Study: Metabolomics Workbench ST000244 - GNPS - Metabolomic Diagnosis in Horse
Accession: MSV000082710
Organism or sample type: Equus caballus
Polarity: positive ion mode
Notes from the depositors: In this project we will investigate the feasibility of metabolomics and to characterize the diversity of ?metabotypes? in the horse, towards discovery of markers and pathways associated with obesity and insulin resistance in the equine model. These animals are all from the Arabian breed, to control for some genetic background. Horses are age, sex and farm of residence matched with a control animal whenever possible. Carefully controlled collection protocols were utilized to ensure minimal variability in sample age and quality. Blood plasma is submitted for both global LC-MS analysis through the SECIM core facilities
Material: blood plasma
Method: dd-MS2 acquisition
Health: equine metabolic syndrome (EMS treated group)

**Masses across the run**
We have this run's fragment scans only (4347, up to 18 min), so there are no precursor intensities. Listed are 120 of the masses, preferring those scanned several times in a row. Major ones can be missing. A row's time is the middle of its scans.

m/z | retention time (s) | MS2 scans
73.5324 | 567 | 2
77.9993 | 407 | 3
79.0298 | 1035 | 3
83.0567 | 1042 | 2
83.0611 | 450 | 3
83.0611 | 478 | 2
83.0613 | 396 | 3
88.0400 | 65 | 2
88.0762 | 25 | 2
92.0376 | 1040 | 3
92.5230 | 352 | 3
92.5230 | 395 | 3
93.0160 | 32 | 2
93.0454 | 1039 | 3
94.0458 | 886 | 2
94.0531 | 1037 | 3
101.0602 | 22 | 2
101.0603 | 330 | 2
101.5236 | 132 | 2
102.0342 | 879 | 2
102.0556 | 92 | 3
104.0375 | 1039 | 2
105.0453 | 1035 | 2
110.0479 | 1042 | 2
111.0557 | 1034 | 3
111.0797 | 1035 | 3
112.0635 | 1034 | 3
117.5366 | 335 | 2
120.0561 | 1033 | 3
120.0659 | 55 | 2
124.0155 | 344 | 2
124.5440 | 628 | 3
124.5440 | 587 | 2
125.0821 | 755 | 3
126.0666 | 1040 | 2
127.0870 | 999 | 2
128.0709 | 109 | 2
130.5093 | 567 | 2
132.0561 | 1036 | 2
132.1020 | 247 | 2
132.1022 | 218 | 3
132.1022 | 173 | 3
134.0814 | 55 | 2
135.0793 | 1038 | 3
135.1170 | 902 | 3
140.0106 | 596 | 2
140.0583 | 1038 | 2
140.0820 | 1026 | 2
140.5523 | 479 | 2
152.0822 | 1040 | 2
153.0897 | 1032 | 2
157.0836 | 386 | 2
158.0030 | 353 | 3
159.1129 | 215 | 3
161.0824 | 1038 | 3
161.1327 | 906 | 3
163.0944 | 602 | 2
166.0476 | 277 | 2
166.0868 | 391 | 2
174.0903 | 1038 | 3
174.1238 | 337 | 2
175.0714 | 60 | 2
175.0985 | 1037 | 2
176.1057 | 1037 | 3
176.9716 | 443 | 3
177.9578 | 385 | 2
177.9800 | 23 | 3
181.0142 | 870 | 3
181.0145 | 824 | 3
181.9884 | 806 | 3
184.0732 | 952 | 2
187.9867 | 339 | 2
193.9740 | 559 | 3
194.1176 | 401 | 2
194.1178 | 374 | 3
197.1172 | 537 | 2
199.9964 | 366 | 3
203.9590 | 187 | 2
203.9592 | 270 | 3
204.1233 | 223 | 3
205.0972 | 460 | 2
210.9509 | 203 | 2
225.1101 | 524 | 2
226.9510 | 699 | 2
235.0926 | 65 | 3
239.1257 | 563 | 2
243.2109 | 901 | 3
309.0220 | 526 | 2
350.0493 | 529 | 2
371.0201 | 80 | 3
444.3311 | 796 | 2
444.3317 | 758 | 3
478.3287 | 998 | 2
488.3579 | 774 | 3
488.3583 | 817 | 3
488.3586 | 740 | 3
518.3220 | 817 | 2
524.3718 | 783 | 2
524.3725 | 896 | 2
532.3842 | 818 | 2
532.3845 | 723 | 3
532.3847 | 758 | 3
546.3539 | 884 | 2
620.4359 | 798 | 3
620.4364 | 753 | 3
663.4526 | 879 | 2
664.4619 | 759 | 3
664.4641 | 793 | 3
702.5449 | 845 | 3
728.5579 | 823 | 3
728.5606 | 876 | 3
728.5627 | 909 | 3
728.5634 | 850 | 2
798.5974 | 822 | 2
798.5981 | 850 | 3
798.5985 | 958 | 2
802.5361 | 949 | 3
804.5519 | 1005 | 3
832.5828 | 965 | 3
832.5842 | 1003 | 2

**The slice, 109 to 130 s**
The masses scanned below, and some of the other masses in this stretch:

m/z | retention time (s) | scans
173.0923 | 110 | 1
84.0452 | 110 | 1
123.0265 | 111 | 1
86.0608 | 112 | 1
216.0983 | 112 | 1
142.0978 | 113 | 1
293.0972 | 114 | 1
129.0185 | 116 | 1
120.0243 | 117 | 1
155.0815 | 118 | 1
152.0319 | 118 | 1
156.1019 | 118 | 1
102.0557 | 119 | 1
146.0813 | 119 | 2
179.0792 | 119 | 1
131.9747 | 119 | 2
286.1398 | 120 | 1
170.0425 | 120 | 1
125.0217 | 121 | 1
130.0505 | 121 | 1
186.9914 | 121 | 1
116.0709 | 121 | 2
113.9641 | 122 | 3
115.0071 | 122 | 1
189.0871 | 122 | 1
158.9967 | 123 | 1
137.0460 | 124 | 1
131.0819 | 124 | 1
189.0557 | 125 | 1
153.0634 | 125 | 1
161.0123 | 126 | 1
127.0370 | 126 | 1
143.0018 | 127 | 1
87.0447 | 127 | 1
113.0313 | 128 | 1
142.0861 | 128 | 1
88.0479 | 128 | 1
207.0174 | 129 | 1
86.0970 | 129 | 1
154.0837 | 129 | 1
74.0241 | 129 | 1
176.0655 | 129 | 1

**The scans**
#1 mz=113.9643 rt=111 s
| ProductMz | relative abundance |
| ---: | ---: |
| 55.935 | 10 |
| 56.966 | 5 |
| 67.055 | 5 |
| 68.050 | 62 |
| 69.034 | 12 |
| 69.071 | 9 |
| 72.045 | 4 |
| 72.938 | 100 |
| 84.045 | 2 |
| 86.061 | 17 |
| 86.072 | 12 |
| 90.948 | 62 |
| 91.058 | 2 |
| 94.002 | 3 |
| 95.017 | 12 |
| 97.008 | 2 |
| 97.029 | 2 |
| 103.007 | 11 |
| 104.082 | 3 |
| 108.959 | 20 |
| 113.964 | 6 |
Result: Reads as iron adduct ion (FeC2H4NO+). Confidence 0.97.

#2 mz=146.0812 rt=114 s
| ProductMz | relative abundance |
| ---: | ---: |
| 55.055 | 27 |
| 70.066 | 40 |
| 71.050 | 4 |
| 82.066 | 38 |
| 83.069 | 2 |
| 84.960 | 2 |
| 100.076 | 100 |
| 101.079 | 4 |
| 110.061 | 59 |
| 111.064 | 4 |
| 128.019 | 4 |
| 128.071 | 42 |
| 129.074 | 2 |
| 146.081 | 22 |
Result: Likely formula C6H11NO3 ([M+H]+, ion C6H12NO3+). Confidence 0.96.
Peaks: 55.055 C4H7+ loss of C2H5NO3; 70.066 C4H8N+ loss of C2H4O3; 82.066 C5H8N+ loss of CH2O2 + H2O; 100.076 C5H10NO+ loss of CH2O2; 110.061 C6H8NO+ loss of 2 H2O; 128.071 C6H10NO2+ loss of H2O; 146.081 C6H12NO3+ precursor

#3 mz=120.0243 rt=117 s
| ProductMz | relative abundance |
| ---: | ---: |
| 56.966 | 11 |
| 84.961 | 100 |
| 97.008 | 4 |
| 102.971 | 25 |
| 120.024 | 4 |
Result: Reads as inorganic or metal-containing ion. Confidence 0.80.

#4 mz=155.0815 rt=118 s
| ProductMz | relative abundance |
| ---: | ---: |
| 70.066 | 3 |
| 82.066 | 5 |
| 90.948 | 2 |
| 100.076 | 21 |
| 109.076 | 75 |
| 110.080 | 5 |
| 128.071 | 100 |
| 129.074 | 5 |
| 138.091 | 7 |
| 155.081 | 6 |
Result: Likely 1-(cyanomethyl)pyrrolidine-2-carboxylic acid, N#CCN1CCCC1C(=O)O (C7H10N2O2, [M+H]+). Confidence 0.72. Likely class: Carboxylic acids and derivatives.
Chance of each structure for C7H10N2O2 [M+H]+: 1-(cyanomethyl)pyrrolidine-2-carboxylic acid, N#CCN1CCCC1C(=O)O 72%; something else 28%
Peaks: 82.066 C5H8N+ loss of C2H3NO2; 100.076 C5H10NO+ loss of C2HNO; 109.076 C6H9N2+ loss of CH2O2; 128.071 C6H10NO2+ loss of HCN; 155.081 C7H11N2O2+ precursor

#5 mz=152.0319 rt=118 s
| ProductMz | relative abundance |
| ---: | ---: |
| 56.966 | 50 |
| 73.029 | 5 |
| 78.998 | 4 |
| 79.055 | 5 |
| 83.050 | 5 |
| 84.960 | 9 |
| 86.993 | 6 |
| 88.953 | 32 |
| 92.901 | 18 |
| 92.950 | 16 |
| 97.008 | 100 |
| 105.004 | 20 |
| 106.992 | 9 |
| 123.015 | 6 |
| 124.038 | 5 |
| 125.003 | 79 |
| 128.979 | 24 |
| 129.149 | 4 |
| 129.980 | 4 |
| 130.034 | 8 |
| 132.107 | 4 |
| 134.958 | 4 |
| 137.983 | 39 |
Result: The ion is C5H7NNaO3+. This ion alone may not settle the call. Some main peaks are unassigned, so the spectrum may be mixed.

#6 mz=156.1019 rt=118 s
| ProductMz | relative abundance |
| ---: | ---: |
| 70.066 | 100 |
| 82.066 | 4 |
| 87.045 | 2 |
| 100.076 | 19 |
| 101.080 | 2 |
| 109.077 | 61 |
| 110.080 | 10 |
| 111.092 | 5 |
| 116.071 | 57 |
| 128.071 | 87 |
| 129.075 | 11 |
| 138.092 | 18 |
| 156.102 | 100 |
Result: Likely formula C8H13NO2 ([M+H]+, ion C8H14NO2+). Confidence 0.84.
Peaks: 70.066 C4H8N+ loss of C4H6O2; 82.066 C5H8N+ loss of C3H6O2; 100.076 C5H10NO+ loss of C3H4O; 116.071 C5H10NO2+ loss of C3H4; 128.071 C6H10NO2+ loss of C2H4; 138.092 C8H12NO+ loss of H2O; 156.102 C8H14NO2+ precursor

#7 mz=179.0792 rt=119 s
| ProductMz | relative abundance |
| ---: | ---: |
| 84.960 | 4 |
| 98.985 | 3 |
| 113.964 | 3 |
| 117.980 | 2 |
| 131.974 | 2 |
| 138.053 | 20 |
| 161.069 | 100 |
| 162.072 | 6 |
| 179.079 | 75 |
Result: Best ion formula, uncertain: C7H12N2NaO2+. Confidence 0.51.
Peaks: 138.053 C5H9NNaO2+ loss of C2H3N; 161.069 C7H10N2NaO+ loss of H2O; 179.079 C7H12N2NaO2+ precursor

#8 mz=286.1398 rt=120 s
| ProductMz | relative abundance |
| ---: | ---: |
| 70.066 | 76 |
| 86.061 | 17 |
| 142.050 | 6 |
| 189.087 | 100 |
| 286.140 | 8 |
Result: Likely O=C(O)CNC(=O)C1CC(O)CN1C(=O)C1CCCN1 or a close isomer (C12H19N3O5, [M+H]+). Confidence 0.71. Likely class: Carboxylic acids and derivatives.
Peaks: 70.066 C4H8N+; 86.061 C4H8NO+; 142.050 C6H8NO3+; 189.087 C7H13N2O4+ loss of C5H7NO; 286.140 C12H20N3O5+ precursor

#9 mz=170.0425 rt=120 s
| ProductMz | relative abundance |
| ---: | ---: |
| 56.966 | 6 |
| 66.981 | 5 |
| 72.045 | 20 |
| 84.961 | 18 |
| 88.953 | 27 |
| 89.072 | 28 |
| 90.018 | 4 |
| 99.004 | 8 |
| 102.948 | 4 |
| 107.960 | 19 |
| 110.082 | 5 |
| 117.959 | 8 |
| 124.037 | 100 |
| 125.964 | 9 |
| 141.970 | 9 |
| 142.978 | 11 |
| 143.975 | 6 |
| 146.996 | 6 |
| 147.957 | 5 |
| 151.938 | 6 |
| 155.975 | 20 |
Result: Best ion formula, uncertain: C5H9NNaO4+. This ion alone may not settle the call.

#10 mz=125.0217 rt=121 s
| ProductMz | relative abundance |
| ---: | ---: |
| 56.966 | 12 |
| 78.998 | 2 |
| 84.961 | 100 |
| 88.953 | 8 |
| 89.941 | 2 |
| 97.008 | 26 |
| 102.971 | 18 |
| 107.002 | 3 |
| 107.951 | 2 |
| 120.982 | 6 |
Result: Reads as inorganic or metal-containing ion. Confidence 0.80.

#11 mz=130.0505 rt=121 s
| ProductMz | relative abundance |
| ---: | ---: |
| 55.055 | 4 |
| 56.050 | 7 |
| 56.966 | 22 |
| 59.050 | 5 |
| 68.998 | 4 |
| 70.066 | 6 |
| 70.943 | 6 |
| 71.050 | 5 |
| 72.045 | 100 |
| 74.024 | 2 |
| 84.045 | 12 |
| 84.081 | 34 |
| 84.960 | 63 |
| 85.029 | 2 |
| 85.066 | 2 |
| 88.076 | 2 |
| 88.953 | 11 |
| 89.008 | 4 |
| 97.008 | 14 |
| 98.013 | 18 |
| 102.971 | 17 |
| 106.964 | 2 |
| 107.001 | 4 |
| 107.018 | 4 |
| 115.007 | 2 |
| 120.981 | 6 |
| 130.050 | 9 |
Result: The ion is C5H8NO3+. Some main peaks are unassigned, so the spectrum may be mixed.

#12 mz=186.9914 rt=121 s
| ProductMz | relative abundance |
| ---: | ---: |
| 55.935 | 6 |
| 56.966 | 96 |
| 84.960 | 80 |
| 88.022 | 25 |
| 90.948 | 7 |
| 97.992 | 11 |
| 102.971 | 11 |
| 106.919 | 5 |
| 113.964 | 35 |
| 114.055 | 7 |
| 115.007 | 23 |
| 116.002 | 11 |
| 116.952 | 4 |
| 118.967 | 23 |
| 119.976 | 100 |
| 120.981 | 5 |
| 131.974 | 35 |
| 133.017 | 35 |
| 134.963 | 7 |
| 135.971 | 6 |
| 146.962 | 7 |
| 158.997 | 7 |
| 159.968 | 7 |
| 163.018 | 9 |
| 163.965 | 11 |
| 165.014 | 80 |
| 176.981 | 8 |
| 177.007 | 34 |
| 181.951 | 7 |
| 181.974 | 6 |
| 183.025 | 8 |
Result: Reads as inorganic or metal-containing ion. Confidence 0.80.

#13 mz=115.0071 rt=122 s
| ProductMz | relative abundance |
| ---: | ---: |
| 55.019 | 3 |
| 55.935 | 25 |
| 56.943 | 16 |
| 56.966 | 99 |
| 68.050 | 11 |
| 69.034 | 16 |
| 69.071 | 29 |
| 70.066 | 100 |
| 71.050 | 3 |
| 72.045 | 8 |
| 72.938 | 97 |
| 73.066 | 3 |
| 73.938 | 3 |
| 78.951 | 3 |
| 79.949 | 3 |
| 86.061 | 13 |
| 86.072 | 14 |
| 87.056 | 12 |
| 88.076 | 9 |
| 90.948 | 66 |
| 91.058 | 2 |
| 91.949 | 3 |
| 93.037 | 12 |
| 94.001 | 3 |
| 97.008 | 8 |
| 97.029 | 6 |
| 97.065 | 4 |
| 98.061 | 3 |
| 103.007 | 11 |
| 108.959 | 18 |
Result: Unknown.

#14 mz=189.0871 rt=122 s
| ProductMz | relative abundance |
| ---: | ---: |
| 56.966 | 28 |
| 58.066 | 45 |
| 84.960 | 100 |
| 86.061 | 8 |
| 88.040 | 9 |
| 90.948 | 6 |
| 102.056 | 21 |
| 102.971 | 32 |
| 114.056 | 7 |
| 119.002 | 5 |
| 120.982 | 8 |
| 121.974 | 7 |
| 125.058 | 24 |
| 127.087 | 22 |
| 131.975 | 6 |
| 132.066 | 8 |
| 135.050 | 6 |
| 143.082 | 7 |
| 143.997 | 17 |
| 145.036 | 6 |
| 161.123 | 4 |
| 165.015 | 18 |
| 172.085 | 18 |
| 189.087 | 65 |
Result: Best ion formula, uncertain: C7H13N2O4+. Some main peaks are unassigned, so the spectrum may be mixed.

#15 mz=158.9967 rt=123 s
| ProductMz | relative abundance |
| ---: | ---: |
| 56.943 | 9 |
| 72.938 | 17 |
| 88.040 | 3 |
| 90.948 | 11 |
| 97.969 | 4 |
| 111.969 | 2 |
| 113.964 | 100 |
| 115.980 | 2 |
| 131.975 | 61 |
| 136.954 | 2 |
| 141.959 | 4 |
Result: Reads as inorganic or metal-containing ion. Confidence 0.80.

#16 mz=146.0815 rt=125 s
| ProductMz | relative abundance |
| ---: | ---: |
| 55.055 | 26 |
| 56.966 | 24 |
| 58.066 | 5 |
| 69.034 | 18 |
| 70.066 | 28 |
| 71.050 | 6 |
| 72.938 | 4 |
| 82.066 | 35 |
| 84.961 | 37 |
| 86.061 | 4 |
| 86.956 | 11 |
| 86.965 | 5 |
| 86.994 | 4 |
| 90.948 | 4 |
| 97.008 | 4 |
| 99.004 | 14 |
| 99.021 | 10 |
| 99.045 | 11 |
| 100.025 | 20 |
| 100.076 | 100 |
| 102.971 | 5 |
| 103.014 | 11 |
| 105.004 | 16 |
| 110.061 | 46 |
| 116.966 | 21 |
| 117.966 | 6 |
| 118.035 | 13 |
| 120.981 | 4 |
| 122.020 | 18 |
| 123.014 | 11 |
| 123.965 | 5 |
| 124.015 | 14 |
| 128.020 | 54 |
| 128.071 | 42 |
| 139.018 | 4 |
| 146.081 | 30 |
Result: Likely formula C6H11NO3 ([M+H]+, ion C6H12NO3+). Confidence 0.71.
Peaks: 55.055 C4H7+ loss of C2H5NO3; 58.066 C3H8N+ loss of C3H4O3; 69.034 C4H5O+ loss of C2H7NO2; 70.066 C4H8N+ loss of C2H4O3; 71.050 C4H7O+ loss of C2H5NO2; 82.066 C5H8N+ loss of CH2O2 + H2O; 99.045 C5H7O2+ loss of CH5NO; 100.076 C5H10NO+ loss of CH2O2; 110.061 C6H8NO+ loss of 2 H2O; 128.071 C6H10NO2+ loss of H2O; 146.081 C6H12NO3+ precursor

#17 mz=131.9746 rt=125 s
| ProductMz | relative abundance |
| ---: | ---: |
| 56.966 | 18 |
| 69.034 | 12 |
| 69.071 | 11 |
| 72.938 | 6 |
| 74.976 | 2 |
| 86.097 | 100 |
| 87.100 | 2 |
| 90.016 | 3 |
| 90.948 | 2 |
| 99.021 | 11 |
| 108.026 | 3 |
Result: Reads as inorganic or metal-containing ion. This scan alone may not settle the call. Confidence 0.78.

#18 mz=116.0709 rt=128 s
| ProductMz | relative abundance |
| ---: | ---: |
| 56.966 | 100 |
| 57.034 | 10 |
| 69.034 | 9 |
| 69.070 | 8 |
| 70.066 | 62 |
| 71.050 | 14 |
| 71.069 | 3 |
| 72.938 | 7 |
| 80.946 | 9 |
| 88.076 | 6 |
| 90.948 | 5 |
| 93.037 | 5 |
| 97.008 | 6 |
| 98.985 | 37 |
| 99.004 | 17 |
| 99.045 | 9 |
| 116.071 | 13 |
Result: Likely formula C5H9NO2 ([M+H]+, ion C5H10NO2+). Some main peaks are unassigned, so the spectrum may be mixed.

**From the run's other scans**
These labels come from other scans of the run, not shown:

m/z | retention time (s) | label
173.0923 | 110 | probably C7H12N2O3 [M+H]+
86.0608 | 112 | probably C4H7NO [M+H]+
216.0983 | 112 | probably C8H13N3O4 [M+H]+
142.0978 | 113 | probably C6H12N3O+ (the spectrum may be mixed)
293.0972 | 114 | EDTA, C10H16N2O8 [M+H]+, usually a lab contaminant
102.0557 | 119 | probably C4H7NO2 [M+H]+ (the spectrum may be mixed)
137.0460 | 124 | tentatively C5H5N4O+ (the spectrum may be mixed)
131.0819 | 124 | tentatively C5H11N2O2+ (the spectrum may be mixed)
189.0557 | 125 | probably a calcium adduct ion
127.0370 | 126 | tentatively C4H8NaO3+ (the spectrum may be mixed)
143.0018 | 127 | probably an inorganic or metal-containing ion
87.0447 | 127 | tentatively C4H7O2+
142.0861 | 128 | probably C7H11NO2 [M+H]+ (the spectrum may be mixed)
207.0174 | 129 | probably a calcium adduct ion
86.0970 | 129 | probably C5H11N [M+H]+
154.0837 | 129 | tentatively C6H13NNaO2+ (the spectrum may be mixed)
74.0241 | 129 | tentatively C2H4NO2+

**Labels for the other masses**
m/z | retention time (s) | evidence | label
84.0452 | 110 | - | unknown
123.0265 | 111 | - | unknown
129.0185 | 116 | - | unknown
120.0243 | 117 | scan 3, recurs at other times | probably an inorganic or metal-containing ion (perhaps background, or a peak's tail)
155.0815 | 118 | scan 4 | likely 1-(cyanomethyl)pyrrolidine-2-carboxylic acid, C7H10N2O2 [M+H]+
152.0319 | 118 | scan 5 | probably C5H7NNaO3+ (the spectrum may be mixed)
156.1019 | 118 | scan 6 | probably C8H13NO2 [M+H]+
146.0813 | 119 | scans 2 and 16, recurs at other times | probably C6H11NO3 [M+H]+ (perhaps background, or a peak's tail)
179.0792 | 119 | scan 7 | tentatively C7H12N2NaO2+
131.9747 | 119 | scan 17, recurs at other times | probably an inorganic or metal-containing ion (perhaps background, or a peak's tail)
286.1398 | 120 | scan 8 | likely O=C(O)CNC(=O)C1CC(O)CN1C(=O)C1CCCN1 or an isomer, C12H19N3O5 [M+H]+
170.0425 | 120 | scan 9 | tentatively C5H9NNaO4+
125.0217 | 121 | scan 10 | probably an inorganic or metal-containing ion
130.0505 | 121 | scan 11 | probably C5H8NO3+ (the spectrum may be mixed)
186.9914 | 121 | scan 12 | probably an inorganic or metal-containing ion
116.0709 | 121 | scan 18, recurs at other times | probably C5H9NO2 [M+H]+ (the spectrum may be mixed) (perhaps background, or a peak's tail)
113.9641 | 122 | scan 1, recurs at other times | probably an iron adduct ion (perhaps background, or a peak's tail)
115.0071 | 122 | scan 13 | unknown
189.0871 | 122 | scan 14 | tentatively C7H13N2O4+ (the spectrum may be mixed)
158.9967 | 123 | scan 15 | probably an inorganic or metal-containing ion
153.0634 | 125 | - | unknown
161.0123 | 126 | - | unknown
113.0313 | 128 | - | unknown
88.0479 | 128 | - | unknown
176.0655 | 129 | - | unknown